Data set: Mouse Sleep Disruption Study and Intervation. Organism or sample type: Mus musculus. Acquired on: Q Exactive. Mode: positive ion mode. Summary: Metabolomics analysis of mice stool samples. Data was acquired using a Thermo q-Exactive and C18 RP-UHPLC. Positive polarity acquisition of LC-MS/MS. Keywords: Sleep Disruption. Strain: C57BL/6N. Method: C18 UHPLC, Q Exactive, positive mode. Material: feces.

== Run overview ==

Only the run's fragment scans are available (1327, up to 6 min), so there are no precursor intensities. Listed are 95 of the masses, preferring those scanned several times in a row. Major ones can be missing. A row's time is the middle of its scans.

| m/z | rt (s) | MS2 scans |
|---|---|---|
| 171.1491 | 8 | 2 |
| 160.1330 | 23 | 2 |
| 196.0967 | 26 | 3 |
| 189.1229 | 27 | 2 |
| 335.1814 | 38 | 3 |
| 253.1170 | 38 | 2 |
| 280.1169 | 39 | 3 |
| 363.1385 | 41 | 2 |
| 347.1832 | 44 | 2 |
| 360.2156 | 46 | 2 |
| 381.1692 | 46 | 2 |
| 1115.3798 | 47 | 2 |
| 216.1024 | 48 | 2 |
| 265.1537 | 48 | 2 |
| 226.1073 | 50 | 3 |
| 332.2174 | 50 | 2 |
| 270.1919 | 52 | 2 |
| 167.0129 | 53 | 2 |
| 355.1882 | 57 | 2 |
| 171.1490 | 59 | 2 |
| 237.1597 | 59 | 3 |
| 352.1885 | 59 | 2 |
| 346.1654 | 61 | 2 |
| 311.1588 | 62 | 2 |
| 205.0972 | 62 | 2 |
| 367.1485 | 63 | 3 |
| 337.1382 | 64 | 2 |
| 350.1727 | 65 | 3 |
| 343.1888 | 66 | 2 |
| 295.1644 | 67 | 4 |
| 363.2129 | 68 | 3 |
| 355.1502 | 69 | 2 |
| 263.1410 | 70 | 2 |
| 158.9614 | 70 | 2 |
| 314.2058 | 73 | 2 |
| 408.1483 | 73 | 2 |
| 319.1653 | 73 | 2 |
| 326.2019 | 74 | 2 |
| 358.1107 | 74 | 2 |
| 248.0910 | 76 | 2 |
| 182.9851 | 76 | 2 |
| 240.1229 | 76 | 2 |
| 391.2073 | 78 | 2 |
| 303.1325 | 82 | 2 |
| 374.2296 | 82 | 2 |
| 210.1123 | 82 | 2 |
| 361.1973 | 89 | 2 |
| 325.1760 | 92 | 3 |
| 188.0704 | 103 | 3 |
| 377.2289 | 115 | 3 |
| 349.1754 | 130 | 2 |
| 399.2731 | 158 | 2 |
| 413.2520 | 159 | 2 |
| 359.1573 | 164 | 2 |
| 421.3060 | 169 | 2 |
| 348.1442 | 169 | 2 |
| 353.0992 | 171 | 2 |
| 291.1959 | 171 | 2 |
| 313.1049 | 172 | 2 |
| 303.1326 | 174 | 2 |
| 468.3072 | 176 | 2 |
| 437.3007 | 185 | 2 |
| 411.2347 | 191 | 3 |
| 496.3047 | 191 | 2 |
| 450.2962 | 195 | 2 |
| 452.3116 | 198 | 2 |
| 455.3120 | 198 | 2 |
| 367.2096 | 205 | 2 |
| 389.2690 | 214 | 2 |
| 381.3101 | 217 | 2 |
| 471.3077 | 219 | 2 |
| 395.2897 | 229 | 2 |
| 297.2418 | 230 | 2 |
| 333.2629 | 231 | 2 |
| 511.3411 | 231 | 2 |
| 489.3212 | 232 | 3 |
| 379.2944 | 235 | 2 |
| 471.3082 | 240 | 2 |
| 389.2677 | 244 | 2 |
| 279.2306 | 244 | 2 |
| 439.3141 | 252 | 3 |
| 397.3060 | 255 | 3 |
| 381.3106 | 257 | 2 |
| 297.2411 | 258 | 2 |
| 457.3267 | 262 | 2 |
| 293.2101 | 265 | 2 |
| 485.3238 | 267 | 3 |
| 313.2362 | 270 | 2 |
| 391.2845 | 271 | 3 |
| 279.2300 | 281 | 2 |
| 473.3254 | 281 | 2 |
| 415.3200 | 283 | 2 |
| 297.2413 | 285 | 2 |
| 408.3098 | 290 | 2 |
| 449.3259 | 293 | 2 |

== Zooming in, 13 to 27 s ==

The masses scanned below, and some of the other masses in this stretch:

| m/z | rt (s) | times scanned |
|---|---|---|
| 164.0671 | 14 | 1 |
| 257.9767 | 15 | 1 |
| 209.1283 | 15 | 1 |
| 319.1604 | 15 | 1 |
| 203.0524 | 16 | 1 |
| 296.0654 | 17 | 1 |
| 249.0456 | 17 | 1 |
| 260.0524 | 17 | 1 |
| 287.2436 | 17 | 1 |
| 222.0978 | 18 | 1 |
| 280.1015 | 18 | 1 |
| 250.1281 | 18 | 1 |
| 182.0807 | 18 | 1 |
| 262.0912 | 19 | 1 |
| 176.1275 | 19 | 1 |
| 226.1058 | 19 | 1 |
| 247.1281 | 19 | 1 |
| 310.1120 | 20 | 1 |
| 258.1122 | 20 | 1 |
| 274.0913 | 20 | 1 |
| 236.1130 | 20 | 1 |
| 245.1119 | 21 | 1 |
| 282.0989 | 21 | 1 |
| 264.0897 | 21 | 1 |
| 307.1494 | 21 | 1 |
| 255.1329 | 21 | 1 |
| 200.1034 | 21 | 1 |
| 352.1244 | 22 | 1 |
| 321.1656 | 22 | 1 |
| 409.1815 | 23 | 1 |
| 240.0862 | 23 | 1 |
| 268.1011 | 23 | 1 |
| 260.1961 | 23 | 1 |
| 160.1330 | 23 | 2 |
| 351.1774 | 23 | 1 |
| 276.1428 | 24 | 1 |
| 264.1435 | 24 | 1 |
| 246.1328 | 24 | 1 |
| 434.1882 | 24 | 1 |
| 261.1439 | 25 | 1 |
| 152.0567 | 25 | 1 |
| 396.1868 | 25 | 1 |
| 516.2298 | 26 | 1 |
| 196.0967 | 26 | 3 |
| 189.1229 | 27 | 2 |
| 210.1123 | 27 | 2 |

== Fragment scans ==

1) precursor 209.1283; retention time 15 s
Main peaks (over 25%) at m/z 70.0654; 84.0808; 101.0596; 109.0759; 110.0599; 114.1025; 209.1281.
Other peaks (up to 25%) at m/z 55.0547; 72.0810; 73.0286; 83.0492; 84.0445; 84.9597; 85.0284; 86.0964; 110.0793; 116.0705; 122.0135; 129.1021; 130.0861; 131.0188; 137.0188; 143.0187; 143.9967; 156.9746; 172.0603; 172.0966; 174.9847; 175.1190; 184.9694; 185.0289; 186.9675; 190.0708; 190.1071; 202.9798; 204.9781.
Best ion formula, uncertain: C11H17N2O2+.
Peak assignments:
  55.0547 C4H7+ (loss of C7H10N2O2)
  70.0654 C4H8N+ (loss of C7H9NO2)
  72.0810 C4H10N+ (loss of C7H7NO2)
  73.0286 C3H5O2+ (loss of C8H12N2)
  83.0492 C5H7O+ (loss of C6H10N2O)
  84.0445 C4H6NO+ (loss of C7H11NO)
  84.0808 C5H10N+ (loss of C6H7NO2)
  85.0284 C4H5O2+ (loss of C7H12N2)
  86.0964 C5H12N+ (loss of C6H5NO2)
  101.0596 C5H9O2+ (loss of C6H8N2)
  109.0759 C6H9N2+ (loss of C5H8O2)
  110.0599 C6H8NO+ (loss of C5H9NO)
  116.0705 C5H10NO2+ (loss of C6H7N)
  129.1021 C6H13N2O+ (loss of C5H4O)
  209.1281 C11H17N2O2+ precursor

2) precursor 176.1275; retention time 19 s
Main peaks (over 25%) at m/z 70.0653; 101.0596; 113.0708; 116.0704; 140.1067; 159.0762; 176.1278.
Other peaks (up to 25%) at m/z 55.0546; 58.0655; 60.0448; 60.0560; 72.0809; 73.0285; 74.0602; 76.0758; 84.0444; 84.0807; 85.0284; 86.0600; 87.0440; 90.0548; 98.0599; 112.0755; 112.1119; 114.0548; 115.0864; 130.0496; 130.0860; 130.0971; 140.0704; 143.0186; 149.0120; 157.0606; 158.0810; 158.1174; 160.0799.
Likely formula C8H17NO3 ([M+H]+, ion C8H18NO3+).
Chance of each structure for C8H17NO3 [M+H]+:
  5-(2-hydroxypropylamino)pentanoic acid, CC(O)CNCCCCC(=O)O (0.24)
  5-(3-hydroxypropylamino)pentanoic acid, O=C(O)CCCCNCCCO (0.04)
  not listed (0.72)
Peak assignments:
  55.0546 C4H7+ (loss of C4H11NO3)
  58.0655 C3H8N+ (loss of C5H10O3)
  60.0448 C2H6NO+ (loss of C6H12O2)
  70.0653 C4H8N+ (loss of C4H10O3)
  72.0809 C4H10N+ (loss of C4H8O3)
  73.0285 C3H5O2+ (loss of C5H13NO)
  74.0602 C3H8NO+ (loss of C5H10O2)
  76.0758 C3H10NO+ (loss of C5H8O2)
  84.0444 C4H6NO+
  84.0807 C5H10N+ (loss of C3H8O3)
  85.0284 C4H5O2+
  86.0600 C4H8NO+ (loss of C4H10O2)
  87.0440 C4H7O2+ (loss of C4H11NO)
  90.0548 C3H8NO2+ (loss of C5H10O)
  98.0599 C5H8NO+
  101.0596 C5H9O2+ (loss of C3H9NO)
  112.0755 C6H10NO+
  112.1119 C7H14N+ (loss of CH2O2 + H2O)
  114.0548 C5H8NO2+
  116.0704 C5H10NO2+ (loss of C3H8O)
  140.1067 C8H14NO+ (loss of 2 H2O)
  158.1174 C8H16NO2+ (loss of H2O)
  176.1278 C8H18NO3+ precursor

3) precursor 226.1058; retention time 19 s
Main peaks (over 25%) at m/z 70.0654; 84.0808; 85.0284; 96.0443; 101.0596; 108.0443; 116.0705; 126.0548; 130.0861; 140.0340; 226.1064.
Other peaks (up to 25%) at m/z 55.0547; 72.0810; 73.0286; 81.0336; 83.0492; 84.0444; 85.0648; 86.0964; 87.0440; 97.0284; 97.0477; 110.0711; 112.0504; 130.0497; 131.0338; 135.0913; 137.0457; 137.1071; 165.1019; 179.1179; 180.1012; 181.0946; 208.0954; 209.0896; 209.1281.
Likely formula C11H15NO4 ([M+H]+, ion C11H16NO4+).
Peak assignments:
  55.0547 C4H7+ (loss of C7H9NO4)
  70.0654 C4H8N+ (loss of C7H8O4)
  72.0810 C4H10N+ (loss of C7H6O4)
  73.0286 C3H5O2+ (loss of C8H11NO2)
  81.0336 C5H5O+ (loss of C6H11NO3)
  83.0492 C5H7O+ (loss of C6H9NO3)
  84.0444 C4H6NO+ (loss of C7H10O3)
  84.0808 C5H10N+ (loss of C6H6O4)
  85.0284 C4H5O2+ (loss of C7H11NO2)
  85.0648 C5H9O+ (loss of C6H7NO3)
  86.0964 C5H12N+ (loss of C6H4O4)
  87.0440 C4H7O2+ (loss of C7H9NO2)
  96.0443 C5H6NO+ (loss of C6H10O3)
  97.0284 C5H5O2+ (loss of C6H11NO2)
  101.0596 C5H9O2+ (loss of C6H7NO2)
  108.0443 C6H6NO+ (loss of C5H10O3)
  116.0705 C5H10NO2+ (loss of C6H6O2)
  126.0548 C6H8NO2+ (loss of C5H8O2)
  130.0497 C5H8NO3+ (loss of C6H8O)
  131.0338 C5H7O4+ (loss of C6H9N)
  140.0340 C6H6NO3+ (loss of C5H10O)
  180.1012 C10H14NO2+ (loss of CH2O2)
  208.0954 C11H14NO3+ (loss of H2O)
  226.1064 C11H16NO4+ precursor

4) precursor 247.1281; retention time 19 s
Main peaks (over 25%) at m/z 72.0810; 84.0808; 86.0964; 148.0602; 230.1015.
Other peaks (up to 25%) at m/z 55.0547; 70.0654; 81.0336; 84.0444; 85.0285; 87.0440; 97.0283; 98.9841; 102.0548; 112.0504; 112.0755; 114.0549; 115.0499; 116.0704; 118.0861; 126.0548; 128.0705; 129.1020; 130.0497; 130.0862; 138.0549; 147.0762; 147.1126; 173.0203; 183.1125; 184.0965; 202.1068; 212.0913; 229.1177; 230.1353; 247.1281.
Likely formula C10H18N2O5 ([M+H]+, ion C10H19N2O5+). Class: Carboxylic acids and derivatives. A better scan would help confirm this.
Chance of each structure for C10H18N2O5 [M+H]+:
  Ile-Asp, CCC(C)C(N)C(=O)NC(CC(=O)O)C(=O)O (0.11)
  Leu-Asp, CC(C)CC(N)C(=O)NC(CC(=O)O)C(=O)O (0.10)
  Asp-Ile, CCC(C)C(NC(=O)C(N)CC(=O)O)C(=O)O (0.06)
  not listed (0.73)
Peak assignments:
  55.0547 C4H7+ (loss of C6H12N2O5)
  70.0654 C4H8N+ (loss of C6H11NO5)
  72.0810 C4H10N+ (loss of C6H9NO5)
  81.0336 C5H5O+ (loss of C5H14N2O4)
  84.0444 C4H6NO+ (loss of C6H13NO4)
  84.0808 C5H10N+ (loss of C5H9NO5)
  85.0285 C4H5O2+ (loss of C6H14N2O3)
  86.0964 C5H12N+ (loss of C5H7NO5)
  87.0440 C4H7O2+ (loss of C6H12N2O3)
  97.0283 C5H5O2+ (loss of C5H14N2O3)
  102.0548 C4H8NO2+ (loss of C6H11NO3)
  112.0755 C6H10NO+ (loss of C4H9NO4)
  114.0549 C5H8NO2+ (loss of C5H11NO3)
  115.0499 C4H7N2O2+ (loss of C6H12O3)
  116.0704 C5H10NO2+ (loss of C5H9NO3)
  118.0861 C5H12NO2+ (loss of C5H7NO3)
  126.0548 C6H8NO2+ (loss of C4H11NO3)
  128.0705 C6H10NO2+ (loss of C4H9NO3)
  129.1020 C6H13N2O+ (loss of C4H6O4)
  130.0497 C5H8NO3+ (loss of C5H11NO2)
  138.0549 C7H8NO2+
  147.0762 C5H11N2O3+ (loss of C5H8O2)
  147.1126 C6H15N2O2+ (loss of C4H4O3)
  148.0602 C5H10NO4+ (loss of C5H9NO)
  183.1125 C9H15N2O2+ (loss of CH2O2 + H2O)
  184.0965 C9H14NO3+ (loss of CH5NO2)
  202.1068 C9H16NO4+ (loss of CH3NO)
  212.0913 C10H14NO4+ (loss of H2O + NH3)
  229.1177 C10H17N2O4+ (loss of H2O)
  230.1015 C10H16NO5+ (loss of NH3)
  247.1281 C10H19N2O5+ precursor

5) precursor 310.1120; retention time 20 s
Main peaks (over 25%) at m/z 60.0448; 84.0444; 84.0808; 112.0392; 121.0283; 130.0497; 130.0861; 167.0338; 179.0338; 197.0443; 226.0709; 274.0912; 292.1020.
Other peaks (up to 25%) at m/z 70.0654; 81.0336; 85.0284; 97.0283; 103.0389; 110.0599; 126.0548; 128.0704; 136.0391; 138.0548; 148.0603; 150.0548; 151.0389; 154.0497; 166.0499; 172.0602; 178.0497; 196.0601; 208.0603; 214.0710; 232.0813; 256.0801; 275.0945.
Tentatively N-acetylneuraminate, CC(=O)NC1C(O)CC(O)(C(=O)O)OC1C(O)C(O)CO (C11H19NO9, [M+H]+).
Chance of each structure for C11H19NO9 [M+H]+:
  N-acetylneuraminate, CC(=O)NC1C(O)CC(O)(C(=O)O)OC1C(O)C(O)CO (0.62)
  Aceneuramic acid, CC(=O)NC(C(O)CC(=O)C(=O)O)C(O)C(O)C(O)CO (0.08)
  CC(=O)NC(C(O)C(O)CO)C1OC(O)(C(=O)O)CC1O (0.04)
  CC(=O)NC1C(O)CC2(OC1C(O)C(O)CO)OC2(O)O (0.03)
  not listed (0.23)
Peak assignments:
  60.0448 C2H6NO+
  70.0654 C4H8N+
  81.0336 C5H5O+
  84.0444 C4H6NO+
  84.0808 C5H10N+
  85.0284 C4H5O2+
  97.0283 C5H5O2+
  103.0389 C4H7O3+
  110.0599 C6H8NO+
  112.0392 C5H6NO2+ (loss of C6H14O7)
  121.0283 C7H5O2+
  126.0548 C6H8NO2+ (loss of C5H12O7)
  128.0704 C6H10NO2+ (loss of C5H10O7)
  130.0497 C5H8NO3+ (loss of C6H12O6)
  136.0391 C7H6NO2+
  138.0548 C7H8NO2+
  148.0603 C5H10NO4+ (loss of C6H10O5)
  150.0548 C8H8NO2+
  151.0389 C8H7O3+
  154.0497 C7H8NO3+
  166.0499 C8H8NO3+
  167.0338 C8H7O4+
  172.0602 C7H10NO4+ (loss of C4H10O5)
  178.0497 C9H8NO3+
  179.0338 C9H7O4+
  196.0601 C9H10NO4+
  197.0443 C9H9O5+
  208.0603 C10H10NO4+
  214.0710 C9H12NO5+
  226.0709 C10H12NO5+
  232.0813 C9H14NO6+ (loss of C2H6O3)
  256.0801 C11H14NO6+ (loss of 3 H2O)
  274.0912 C11H16NO7+ (loss of 2 H2O)
  292.1020 C11H18NO8+ (loss of H2O)

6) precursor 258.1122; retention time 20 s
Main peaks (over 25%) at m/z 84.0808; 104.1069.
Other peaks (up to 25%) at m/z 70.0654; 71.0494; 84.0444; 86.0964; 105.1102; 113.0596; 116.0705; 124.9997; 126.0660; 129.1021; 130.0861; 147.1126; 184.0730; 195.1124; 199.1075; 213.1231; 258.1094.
Formula candidates: C15H16NO3+ 0.66. If right, neutral C15H15NO3, [M+H]+. Assuming C15H16NO3+: fragment formulas: 116.0705 C5H10NO2+, 84.0808 C5H10N+, 71.0494 C4H7O+, 70.0654 C4H8N+. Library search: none.

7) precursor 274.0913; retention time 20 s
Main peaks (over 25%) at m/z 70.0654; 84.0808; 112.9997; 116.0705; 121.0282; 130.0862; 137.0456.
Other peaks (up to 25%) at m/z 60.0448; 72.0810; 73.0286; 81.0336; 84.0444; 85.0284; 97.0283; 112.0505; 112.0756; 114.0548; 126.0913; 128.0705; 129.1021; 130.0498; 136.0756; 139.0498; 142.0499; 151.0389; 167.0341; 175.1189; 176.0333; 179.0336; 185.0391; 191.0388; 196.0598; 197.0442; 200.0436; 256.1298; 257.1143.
Comes out with scan 5, and together they fit one molecule, C11H19NO9, as [M+H]+ there and [M+H-2H2O]+ here. So this ion is probably C11H16NO7+.
Peak assignments:
  60.0448 C2H6NO+
  70.0654 C4H8N+
  72.0810 C4H10N+
  73.0286 C3H5O2+
  81.0336 C5H5O+ (loss of C6H11NO6)
  84.0444 C4H6NO+ (loss of C7H10O6)
  84.0808 C5H10N+ (loss of C6H6O7)
  85.0284 C4H5O2+ (loss of C7H11NO5)
  97.0283 C5H5O2+ (loss of C6H11NO5)
  112.0756 C6H10NO+ (loss of C5H6O6)
  114.0548 C5H8NO2+ (loss of C6H8O5)
  116.0705 C5H10NO2+ (loss of C6H6O5)
  121.0282 C7H5O2+ (loss of C4H11NO5)
  126.0913 C7H12NO+ (loss of C4H4O6)
  128.0705 C6H10NO2+ (loss of C5H6O5)
  130.0498 C5H8NO3+ (loss of C6H8O4)
  136.0756 C8H10NO+ (loss of C3H6O6)
  142.0499 C6H8NO3+ (loss of C5H8O4)
  151.0389 C8H7O3+ (loss of C3H9NO4)
  167.0341 C8H7O4+ (loss of C3H9NO3)
  176.0333 C9H6NO3+
  179.0336 C9H7O4+
  196.0598 C9H10NO4+ (loss of C2H6O3)
  197.0442 C9H9O5+ (loss of C2H7NO2)

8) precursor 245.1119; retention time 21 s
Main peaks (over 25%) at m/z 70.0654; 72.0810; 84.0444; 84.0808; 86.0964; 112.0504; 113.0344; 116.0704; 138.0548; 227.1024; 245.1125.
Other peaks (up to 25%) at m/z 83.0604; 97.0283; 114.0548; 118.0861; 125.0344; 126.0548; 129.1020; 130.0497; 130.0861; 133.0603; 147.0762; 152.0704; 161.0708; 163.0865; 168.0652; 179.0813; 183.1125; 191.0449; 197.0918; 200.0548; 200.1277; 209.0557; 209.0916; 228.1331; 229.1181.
Likely formula C10H16N2O5 ([M+H]+, ion C10H17N2O5+). Class: Carboxylic acids and derivatives.
Chance of each structure for C10H16N2O5 [M+H]+:
  Prolylglutamic acid, O=C(O)CCC(NC(=O)C1CCCN1)C(=O)O (0.11)
  Glu-Pro, NC(CCC(=O)O)C(=O)N1CCCC1C(=O)O (0.06)
  not listed (0.83)
Peak assignments:
  70.0654 C4H8N+ (loss of C6H9NO5)
  72.0810 C4H10N+ (loss of C6H7NO5)
  83.0604 C4H7N2+ (loss of C6H10O5)
  84.0444 C4H6NO+ (loss of C6H11NO4)
  84.0808 C5H10N+ (loss of C5H7NO5)
  86.0964 C5H12N+ (loss of C5H5NO5)
  97.0283 C5H5O2+ (loss of C5H12N2O3)
  113.0344 C4H5N2O2+ (loss of C6H12O3)
  116.0704 C5H10NO2+ (loss of C5H7NO3)
  118.0861 C5H12NO2+ (loss of C5H5NO3)
  125.0344 C5H5N2O2+ (loss of C5H12O3)
  126.0548 C6H8NO2+ (loss of C4H9NO3)
  129.1020 C6H13N2O+ (loss of C4H4O4)
  130.0497 C5H8NO3+ (loss of C5H9NO2)
  133.0603 C4H9N2O3+ (loss of C6H8O2)
  138.0548 C7H8NO2+ (loss of C3H9NO3)
  147.0762 C5H11N2O3+ (loss of C5H6O2)
  152.0704 C8H10NO2+ (loss of C2H7NO3)
  161.0708 C9H9N2O+
  163.0865 C9H11N2O+
  168.0652 C8H10NO3+ (loss of C2H7NO2)
  179.0813 C9H11N2O2+
  183.1125 C9H15N2O2+ (loss of CH2O3)
  197.0918 C9H13N2O3+ (loss of CH4O2)
  200.0548 C8H10NO5+ (loss of C2H7N)
  209.0916 C10H13N2O3+ (loss of 2 H2O)
  227.1024 C10H15N2O4+ (loss of H2O)
  245.1125 C10H17N2O5+ precursor

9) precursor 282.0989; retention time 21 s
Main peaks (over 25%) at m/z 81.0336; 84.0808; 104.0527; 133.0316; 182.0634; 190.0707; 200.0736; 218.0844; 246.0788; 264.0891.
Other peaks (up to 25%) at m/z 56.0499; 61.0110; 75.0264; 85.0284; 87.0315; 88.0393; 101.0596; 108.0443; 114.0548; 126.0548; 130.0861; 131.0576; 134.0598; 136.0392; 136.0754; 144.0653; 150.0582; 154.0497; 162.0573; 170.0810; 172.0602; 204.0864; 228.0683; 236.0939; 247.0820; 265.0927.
Likely formula C10H19NO6S ([M+H]+, ion C10H20NO6S+).
Chance of each structure for C10H19NO6S [M+H]+:
  CSCCC(NCC(=O)C(O)C(O)CO)C(=O)O (0.12)
  not listed (0.88)
Peak assignments:
  56.0499 C3H6N+
  61.0110 C2H5S+
  75.0264 C3H7S+
  81.0336 C5H5O+
  84.0808 C5H10N+ (loss of C5H10O6S)
  85.0284 C4H5O2+ (loss of C6H15NO4S)
  88.0393 C3H6NO2+ (loss of C7H14O4S)
  101.0596 C5H9O2+ (loss of C5H11NO4S)
  104.0527 C4H10NS+ (loss of C6H10O6)
  108.0443 C6H6NO+
  114.0548 C5H8NO2+ (loss of C5H12O4S)
  126.0548 C6H8NO2+
  133.0316 C5H9O2S+ (loss of C5H11NO4)
  134.0598 C8H8NO+
  136.0392 C7H6NO2+
  136.0754 C8H10NO+
  144.0653 C6H10NO3+ (loss of C4H10O3S)
  150.0582 C5H12NO2S+ (loss of C5H8O4)
  154.0497 C7H8NO3+
  162.0573 C6H12NO2S+ (loss of C4H8O4)
  170.0810 C8H12NO3+
  172.0602 C7H10NO4+
  182.0634 C9H12NOS+
  190.0707 C7H12NO5+ (loss of C3H8OS)
  200.0736 C9H14NO2S+
  204.0864 C8H14NO5+ (loss of C2H6OS)
  218.0844 C9H16NO3S+ (loss of CH2O2 + H2O)
  228.0683 C10H14NO3S+ (loss of 3 H2O)
  236.0939 C9H18NO4S+ (loss of CH2O2)
  246.0788 C10H16NO4S+ (loss of 2 H2O)
  264.0891 C10H18NO5S+ (loss of H2O)

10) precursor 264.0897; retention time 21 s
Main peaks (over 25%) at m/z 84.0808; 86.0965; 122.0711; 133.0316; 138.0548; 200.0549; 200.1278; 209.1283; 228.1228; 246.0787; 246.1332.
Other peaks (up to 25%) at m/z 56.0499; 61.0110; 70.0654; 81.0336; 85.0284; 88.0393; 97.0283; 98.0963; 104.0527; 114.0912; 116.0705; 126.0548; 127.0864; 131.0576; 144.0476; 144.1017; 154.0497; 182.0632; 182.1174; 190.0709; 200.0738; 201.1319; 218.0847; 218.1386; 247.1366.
Appears at about the same time as scan 9, and together they fit one molecule, C10H19NO6S, as [M+H]+ there and [M+H-H2O]+ here. Without that clue: Losses from the precursor: H2O to 246.0787, CH2O2 to 218.0847, CH2O2 + H2O to 200.0738, C8H13NO5 to 61.0110. Low-mass fragments fit 116.0705 C5H10NO2+, 98.0963 C6H12N+, 88.0393 C3H6NO2+, 86.0965 C5H12N+, 85.0284 C4H5O2+, 84.0808 C5H10N+, 70.0654 C4H8N+, 56.0499 C3H6N+. No confident formula. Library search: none.

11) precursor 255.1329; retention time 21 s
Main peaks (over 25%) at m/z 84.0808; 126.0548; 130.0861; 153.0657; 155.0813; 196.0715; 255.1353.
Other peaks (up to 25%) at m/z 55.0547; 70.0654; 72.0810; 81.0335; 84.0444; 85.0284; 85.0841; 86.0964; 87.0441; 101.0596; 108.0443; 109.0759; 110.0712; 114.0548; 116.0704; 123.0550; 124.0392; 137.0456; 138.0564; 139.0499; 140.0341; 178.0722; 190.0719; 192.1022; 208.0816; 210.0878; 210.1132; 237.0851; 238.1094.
Likely formula C12H18N2O4 ([M+H]+, ion C12H19N2O4+).
Chance of each structure for C12H18N2O4 [M+H]+:
  Pyridosine, Cc1cc(=O)c(O)cn1CCCCC(N)C(=O)O (0.17)
  Furosine, NC(CCCCNCC(=O)c1ccco1)C(=O)O (0.06)
  not listed (0.77)
Peak assignments:
  55.0547 C4H7+
  70.0654 C4H8N+ (loss of C8H11NO4)
  72.0810 C4H10N+ (loss of C8H9NO4)
  81.0335 C5H5O+ (loss of C7H14N2O3)
  84.0444 C4H6NO+ (loss of C8H13NO3)
  84.0808 C5H10N+ (loss of C7H9NO4)
  85.0284 C4H5O2+ (loss of C8H14N2O2)
  86.0964 C5H12N+ (loss of C7H7NO4)
  87.0441 C4H7O2+ (loss of C8H12N2O2)
  101.0596 C5H9O2+ (loss of C7H10N2O2)
  108.0443 C6H6NO+ (loss of C6H13NO3)
  109.0759 C6H9N2+ (loss of C6H10O4)
  114.0548 C5H8NO2+ (loss of C7H11NO2)
  116.0704 C5H10NO2+ (loss of C7H9NO2)
  123.0550 C6H7N2O+ (loss of C6H12O3)
  124.0392 C6H6NO2+ (loss of C6H13NO2)
  126.0548 C6H8NO2+ (loss of C6H11NO2)
  139.0499 C6H7N2O2+ (loss of C6H12O2)
  140.0341 C6H6NO3+ (loss of C6H13NO)
  153.0657 C7H9N2O2+ (loss of C5H10O2)
  155.0813 C7H11N2O2+ (loss of C5H8O2)
  178.0722 C9H10N2O2+•
  192.1022 C11H14NO2+ (loss of CH5NO2)
  196.0715 C10H12O4+•
  210.1132 C11H16NO3+ (loss of CH3NO)
  255.1353 C12H19N2O4+ precursor

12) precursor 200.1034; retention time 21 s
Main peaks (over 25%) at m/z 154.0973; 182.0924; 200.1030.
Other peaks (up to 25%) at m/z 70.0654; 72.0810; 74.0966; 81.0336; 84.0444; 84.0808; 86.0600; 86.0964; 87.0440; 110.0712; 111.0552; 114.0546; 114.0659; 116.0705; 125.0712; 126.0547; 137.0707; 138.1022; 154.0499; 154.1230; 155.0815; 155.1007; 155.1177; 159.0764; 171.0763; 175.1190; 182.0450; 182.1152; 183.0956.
Likely formula C8H13N3O3 ([M+H]+, ion C8H14N3O3+).
Peak assignments:
  70.0654 C4H8N+ (loss of C4H6N2O3)
  72.0810 C4H10N+ (loss of C4H4N2O3)
  81.0336 C5H5O+ (loss of C3H9N3O2)
  84.0444 C4H6NO+ (loss of C4H8N2O2)
  84.0808 C5H10N+ (loss of C3H4N2O3)
  86.0600 C4H8NO+ (loss of C4H6N2O2)
  86.0964 C5H12N+ (loss of C3H2N2O3)
  87.0440 C4H7O2+ (loss of C4H7N3O)
  114.0546 C5H8NO2+ (loss of C3H6N2O)
  114.0659 C4H8N3O+ (loss of C4H6O2)
  137.0707 C7H9N2O+ (loss of CH5NO2)
  138.1022 C7H12N3+ (loss of CH2O3)
  154.0499 C7H8NO3+ (loss of CH6N2)
  154.0973 C7H12N3O+ (loss of CH2O2)
  155.0815 C7H11N2O2+ (loss of CH3NO)
  182.0924 C8H12N3O2+ (loss of H2O)
  200.1030 C8H14N3O3+ precursor

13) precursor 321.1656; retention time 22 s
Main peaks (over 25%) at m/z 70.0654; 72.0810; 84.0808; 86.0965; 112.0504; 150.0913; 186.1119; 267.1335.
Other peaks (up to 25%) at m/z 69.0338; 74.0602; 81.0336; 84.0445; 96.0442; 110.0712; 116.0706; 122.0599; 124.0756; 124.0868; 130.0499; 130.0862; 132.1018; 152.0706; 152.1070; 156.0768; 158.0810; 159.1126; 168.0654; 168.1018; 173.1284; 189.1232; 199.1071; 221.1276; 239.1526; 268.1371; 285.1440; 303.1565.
Likely formula C13H24N2O7 ([M+H]+, ion C13H25N2O7+). A better scan would help confirm this.
Peak assignments:
  69.0338 C4H5O+
  70.0654 C4H8N+
  72.0810 C4H10N+
  74.0602 C3H8NO+
  81.0336 C5H5O+
  84.0445 C4H6NO+
  84.0808 C5H10N+
  86.0965 C5H12N+
  96.0442 C5H6NO+
  116.0706 C5H10NO2+
  122.0599 C7H8NO+
  124.0756 C7H10NO+ (loss of C6H15NO6)
  130.0499 C5H8NO3+ (loss of C8H17NO4)
  132.1018 C6H14NO2+ (loss of C7H11NO5)
  150.0913 C9H12NO+
  152.0706 C8H10NO2+
  152.1070 C9H14NO+ (loss of C4H11NO6)
  158.0810 C7H12NO3+ (loss of C6H13NO4)
  159.1126 C7H15N2O2+ (loss of C6H10O5)
  168.0654 C8H10NO3+
  168.1018 C9H14NO2+ (loss of C4H11NO5)
  173.1284 C8H17N2O2+ (loss of C5H8O5)
  186.1119 C9H16NO3+ (loss of C4H9NO4)
  189.1232 C8H17N2O3+ (loss of C5H8O4)
  199.1071 C9H15N2O3+ (loss of C4H10O4)
  221.1276 C12H17N2O2+
  267.1335 C13H19N2O4+ (loss of 3 H2O)
  285.1440 C13H21N2O5+ (loss of 2 H2O)
  303.1565 C13H23N2O6+ (loss of H2O)

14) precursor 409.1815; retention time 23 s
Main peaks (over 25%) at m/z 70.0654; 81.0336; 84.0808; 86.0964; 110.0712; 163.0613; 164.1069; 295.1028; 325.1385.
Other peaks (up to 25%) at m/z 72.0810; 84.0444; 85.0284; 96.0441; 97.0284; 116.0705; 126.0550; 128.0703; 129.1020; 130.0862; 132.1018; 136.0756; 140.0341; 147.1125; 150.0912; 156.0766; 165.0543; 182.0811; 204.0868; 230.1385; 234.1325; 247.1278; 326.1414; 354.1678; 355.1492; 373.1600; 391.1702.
Losses from the precursor: 2 H2O to 373.1600, 3 H2O to 355.1492. Low-mass fragments fit 140.0341 C6H6NO3+, 116.0705 C5H10NO2+, 86.0964 C5H12N+, 85.0284 C4H5O2+, 84.0808 C5H10N+, 84.0444 C4H6NO+, 72.0810 C4H10N+, 70.0654 C4H8N+. No confident formula. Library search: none.

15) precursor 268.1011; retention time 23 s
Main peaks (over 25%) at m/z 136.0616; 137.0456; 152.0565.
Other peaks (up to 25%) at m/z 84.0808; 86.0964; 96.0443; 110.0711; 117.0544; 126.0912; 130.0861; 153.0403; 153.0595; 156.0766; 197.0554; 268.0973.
Low-mass fragments fit 86.0964 C5H12N+, 84.0808 C5H10N+. No confident formula. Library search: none.

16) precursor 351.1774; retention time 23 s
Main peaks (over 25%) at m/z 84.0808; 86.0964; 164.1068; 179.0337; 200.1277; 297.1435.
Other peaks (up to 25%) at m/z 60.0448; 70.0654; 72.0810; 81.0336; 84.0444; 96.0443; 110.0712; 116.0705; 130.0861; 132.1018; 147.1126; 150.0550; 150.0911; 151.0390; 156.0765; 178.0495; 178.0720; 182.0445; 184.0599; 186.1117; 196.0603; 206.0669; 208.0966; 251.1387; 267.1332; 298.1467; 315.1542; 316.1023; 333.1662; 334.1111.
Likely formula C14H26N2O8 ([M+H]+, ion C14H27N2O8+). A better scan would help confirm this.
Peak assignments:
  60.0448 C2H6NO+
  70.0654 C4H8N+
  72.0810 C4H10N+
  81.0336 C5H5O+
  84.0444 C4H6NO+
  84.0808 C5H10N+
  86.0964 C5H12N+
  96.0443 C5H6NO+
  116.0705 C5H10NO2+
  132.1018 C6H14NO2+
  147.1126 C6H15N2O2+
  150.0550 C8H8NO2+
  150.0911 C9H12NO+
  151.0390 C8H7O3+
  164.1068 C10H14NO+
  178.0495 C9H8NO3+
  178.0720 C6H12NO5+ (loss of C8H15NO3)
  179.0337 C9H7O4+
  182.0445 C8H8NO4+
  184.0599 C8H10NO4+
  186.1117 C9H16NO3+ (loss of C5H11NO5)
  200.1277 C10H18NO3+ (loss of C4H9NO5)
  206.0669 C7H12NO6+ (loss of C7H15NO2)
  208.0966 C11H14NO3+
  251.1387 C13H19N2O3+
  267.1332 C13H19N2O4+
  297.1435 C14H21N2O5+ (loss of 3 H2O)
  315.1542 C14H23N2O6+ (loss of 2 H2O)
  333.1662 C14H25N2O7+ (loss of H2O)

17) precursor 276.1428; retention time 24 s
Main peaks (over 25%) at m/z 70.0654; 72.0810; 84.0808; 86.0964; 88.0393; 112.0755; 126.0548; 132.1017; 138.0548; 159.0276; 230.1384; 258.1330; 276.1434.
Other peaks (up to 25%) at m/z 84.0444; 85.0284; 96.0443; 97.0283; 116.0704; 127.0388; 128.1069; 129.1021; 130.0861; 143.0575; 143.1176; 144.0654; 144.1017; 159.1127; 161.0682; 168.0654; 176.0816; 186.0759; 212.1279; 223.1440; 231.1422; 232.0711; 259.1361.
Best ion formula, uncertain: C12H22NO6+. A better scan would help confirm this.
Peak assignments:
  70.0654 C4H8N+
  72.0810 C4H10N+
  84.0444 C4H6NO+ (loss of C8H16O5)
  84.0808 C5H10N+ (loss of C7H12O6)
  85.0284 C4H5O2+ (loss of C8H17NO4)
  86.0964 C5H12N+ (loss of C7H10O6)
  88.0393 C3H6NO2+ (loss of C9H16O4)
  96.0443 C5H6NO+ (loss of C7H16O5)
  97.0283 C5H5O2+ (loss of C7H17NO4)
  112.0755 C6H10NO+ (loss of C6H12O5)
  116.0704 C5H10NO2+ (loss of C7H12O4)
  126.0548 C6H8NO2+ (loss of C6H14O4)
  127.0388 C6H7O3+ (loss of C6H15NO3)
  128.1069 C7H14NO+ (loss of C5H8O5)
  132.1017 C6H14NO2+ (loss of C6H8O4)
  138.0548 C7H8NO2+
  144.0654 C6H10NO3+ (loss of C6H12O3)
  144.1017 C7H14NO2+ (loss of C5H8O4)
  159.0276 C6H7O5+ (loss of C6H15NO)
  186.0759 C8H12NO4+ (loss of C4H10O2)
  212.1279 C11H18NO3+ (loss of CH2O2 + H2O)
  230.1384 C11H20NO4+ (loss of CH2O2)
  258.1330 C12H20NO5+ (loss of H2O)
  276.1434 C12H22NO6+ precursor

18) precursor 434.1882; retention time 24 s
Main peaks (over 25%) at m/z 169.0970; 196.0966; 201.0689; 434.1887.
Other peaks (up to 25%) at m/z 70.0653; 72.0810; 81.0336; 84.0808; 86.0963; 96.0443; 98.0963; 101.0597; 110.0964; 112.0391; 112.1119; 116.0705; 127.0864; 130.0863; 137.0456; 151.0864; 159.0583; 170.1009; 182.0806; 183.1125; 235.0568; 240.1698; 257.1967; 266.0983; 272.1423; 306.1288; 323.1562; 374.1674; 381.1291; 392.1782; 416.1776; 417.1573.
Likely formula C17H31N5O4S2 ([M+H]+, ion C17H32N5O4S2+). Class: Carboxylic acids and derivatives.
Peak assignments:
  70.0653 C4H8N+
  72.0810 C4H10N+
  81.0336 C5H5O+
  84.0808 C5H10N+
  86.0963 C5H12N+
  96.0443 C5H6NO+
  98.0963 C6H12N+
  101.0597 C5H9O2+
  110.0964 C7H12N+
  112.0391 C5H6NO2+
  112.1119 C7H14N+
  116.0705 C5H10NO2+
  127.0864 C6H11N2O+
  151.0864 C8H11N2O+
  159.0583 C6H11N2OS+
  169.0970 C8H13N2O2+
  182.0806 C9H12NO3+
  183.1125 C9H15N2O2+
  196.0966 C10H14NO3+
  240.1698 C12H22N3O2+ (loss of C5H10N2O2S2)
  257.1967 C12H25N4O2+ (loss of C5H7NO2S2)
  266.0983 C9H20N3O2S2+ (loss of C8H12N2O2)
  272.1423 C12H22N3O2S+ (loss of C5H10N2O2S)
  323.1562 C12H27N4O2S2+ (loss of C5H5NO2)
  374.1674 C15H28N5O2S2+ (loss of C2H4O2)
  392.1782 C15H30N5O3S2+ (loss of C2H2O)
  416.1776 C17H30N5O3S2+ (loss of H2O)
  434.1887 C17H32N5O4S2+ precursor

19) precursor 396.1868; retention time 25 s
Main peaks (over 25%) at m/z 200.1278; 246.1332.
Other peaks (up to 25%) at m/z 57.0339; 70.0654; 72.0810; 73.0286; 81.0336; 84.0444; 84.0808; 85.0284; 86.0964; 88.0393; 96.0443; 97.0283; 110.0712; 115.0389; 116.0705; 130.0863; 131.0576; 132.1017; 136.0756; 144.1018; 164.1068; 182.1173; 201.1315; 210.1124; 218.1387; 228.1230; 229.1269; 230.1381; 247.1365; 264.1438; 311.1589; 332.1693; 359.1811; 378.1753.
Likely formula C16H29NO10 ([M+H]+, ion C16H30NO10+).
Peak assignments:
  57.0339 C3H5O+
  70.0654 C4H8N+
  72.0810 C4H10N+
  73.0286 C3H5O2+
  84.0808 C5H10N+
  85.0284 C4H5O2+
  86.0964 C5H12N+
  88.0393 C3H6NO2+
  96.0443 C5H6NO+
  115.0389 C5H7O3+
  116.0705 C5H10NO2+
  132.1017 C6H14NO2+
  144.1018 C7H14NO2+
  164.1068 C10H14NO+
  182.1173 C10H16NO2+
  200.1278 C10H18NO3+ (loss of C6H12O7)
  210.1124 C11H16NO3+
  218.1387 C10H20NO4+ (loss of C6H10O6)
  228.1230 C11H18NO4+ (loss of C5H12O6)
  246.1332 C11H20NO5+ (loss of C5H10O5)
  264.1438 C11H22NO6+ (loss of C5H8O4)
  332.1693 C15H26NO7+ (loss of CH2O2 + H2O)
  378.1753 C16H28NO9+ (loss of H2O)

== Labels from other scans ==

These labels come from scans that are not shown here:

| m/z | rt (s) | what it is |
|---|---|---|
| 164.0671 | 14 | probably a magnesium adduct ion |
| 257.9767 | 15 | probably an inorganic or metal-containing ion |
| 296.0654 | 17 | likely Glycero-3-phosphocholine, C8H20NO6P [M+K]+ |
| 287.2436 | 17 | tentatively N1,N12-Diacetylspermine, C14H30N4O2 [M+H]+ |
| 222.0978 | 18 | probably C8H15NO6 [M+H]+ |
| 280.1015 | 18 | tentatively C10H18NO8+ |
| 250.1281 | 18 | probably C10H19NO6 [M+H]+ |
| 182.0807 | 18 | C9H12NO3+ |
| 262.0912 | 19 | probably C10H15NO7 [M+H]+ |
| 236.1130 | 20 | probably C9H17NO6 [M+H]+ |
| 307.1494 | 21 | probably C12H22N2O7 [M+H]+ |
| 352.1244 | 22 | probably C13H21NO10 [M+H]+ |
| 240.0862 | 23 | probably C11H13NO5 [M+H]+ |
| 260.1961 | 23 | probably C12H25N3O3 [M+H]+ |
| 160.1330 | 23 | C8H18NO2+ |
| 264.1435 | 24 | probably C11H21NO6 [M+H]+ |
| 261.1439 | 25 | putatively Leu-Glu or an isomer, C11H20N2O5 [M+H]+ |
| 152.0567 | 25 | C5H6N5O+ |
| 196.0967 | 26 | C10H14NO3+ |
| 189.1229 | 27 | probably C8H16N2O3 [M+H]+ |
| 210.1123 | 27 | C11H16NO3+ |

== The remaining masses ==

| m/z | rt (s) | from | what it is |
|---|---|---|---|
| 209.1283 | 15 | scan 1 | tentatively C11H17N2O2+ |
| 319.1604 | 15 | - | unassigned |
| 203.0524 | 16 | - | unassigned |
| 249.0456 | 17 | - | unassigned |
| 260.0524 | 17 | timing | probably [M+K]+ of the molecule that gives 222.0978 (C8H15NO6) |
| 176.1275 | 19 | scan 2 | probably C8H17NO3 [M+H]+ |
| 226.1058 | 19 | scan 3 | probably C11H15NO4 [M+H]+ |
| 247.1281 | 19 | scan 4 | probably C10H18N2O5 [M+H]+ |
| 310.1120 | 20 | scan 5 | tentatively N-acetylneuraminate, C11H19NO9 [M+H]+ |
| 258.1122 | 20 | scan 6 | unassigned |
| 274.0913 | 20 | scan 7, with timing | probably [M+H-2H2O]+ of the molecule that gives 310.1120 (tentatively N-acetylneuraminate) |
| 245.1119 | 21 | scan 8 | probably C10H16N2O5 [M+H]+ |
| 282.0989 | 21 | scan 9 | probably C10H19NO6S [M+H]+ |
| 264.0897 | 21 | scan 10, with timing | probably [M+H-H2O]+ of the molecule that gives 282.0989 (C10H19NO6S) |
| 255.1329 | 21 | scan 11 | probably C12H18N2O4 [M+H]+ |
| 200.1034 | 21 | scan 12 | probably C8H13N3O3 [M+H]+ |
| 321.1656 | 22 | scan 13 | probably C13H24N2O7 [M+H]+ |
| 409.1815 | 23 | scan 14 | unassigned |
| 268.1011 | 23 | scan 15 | unassigned |
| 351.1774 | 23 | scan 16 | probably C14H26N2O8 [M+H]+ |
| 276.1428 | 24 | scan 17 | tentatively C12H22NO6+ |
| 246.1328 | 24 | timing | probably [M+H-H2O]+ of the molecule that gives 264.1435 (C11H21NO6) |
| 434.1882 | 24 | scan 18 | probably C17H31N5O4S2 [M+H]+ |
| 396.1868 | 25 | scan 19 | probably C16H29NO10 [M+H]+ |
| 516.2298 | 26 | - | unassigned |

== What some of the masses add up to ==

- At 18 s, 2 masses probably come from one molecule, C8H15NO6: 222.0978 [M+H]+ and 260.0524 [M+K]+.
- At 20 s, 2 masses probably come from one molecule, tentatively N-acetylneuraminate (C11H19NO9): 310.1120 [M+H]+ and 274.0913 [M+H-2H2O]+.
- At 21 s, 2 masses probably come from one molecule, C10H19NO6S: 282.0989 [M+H]+ and 264.0897 [M+H-H2O]+.
- At 24 s, 2 masses probably come from one molecule, C11H21NO6: 264.1435 [M+H]+ and 246.1328 [M+H-H2O]+.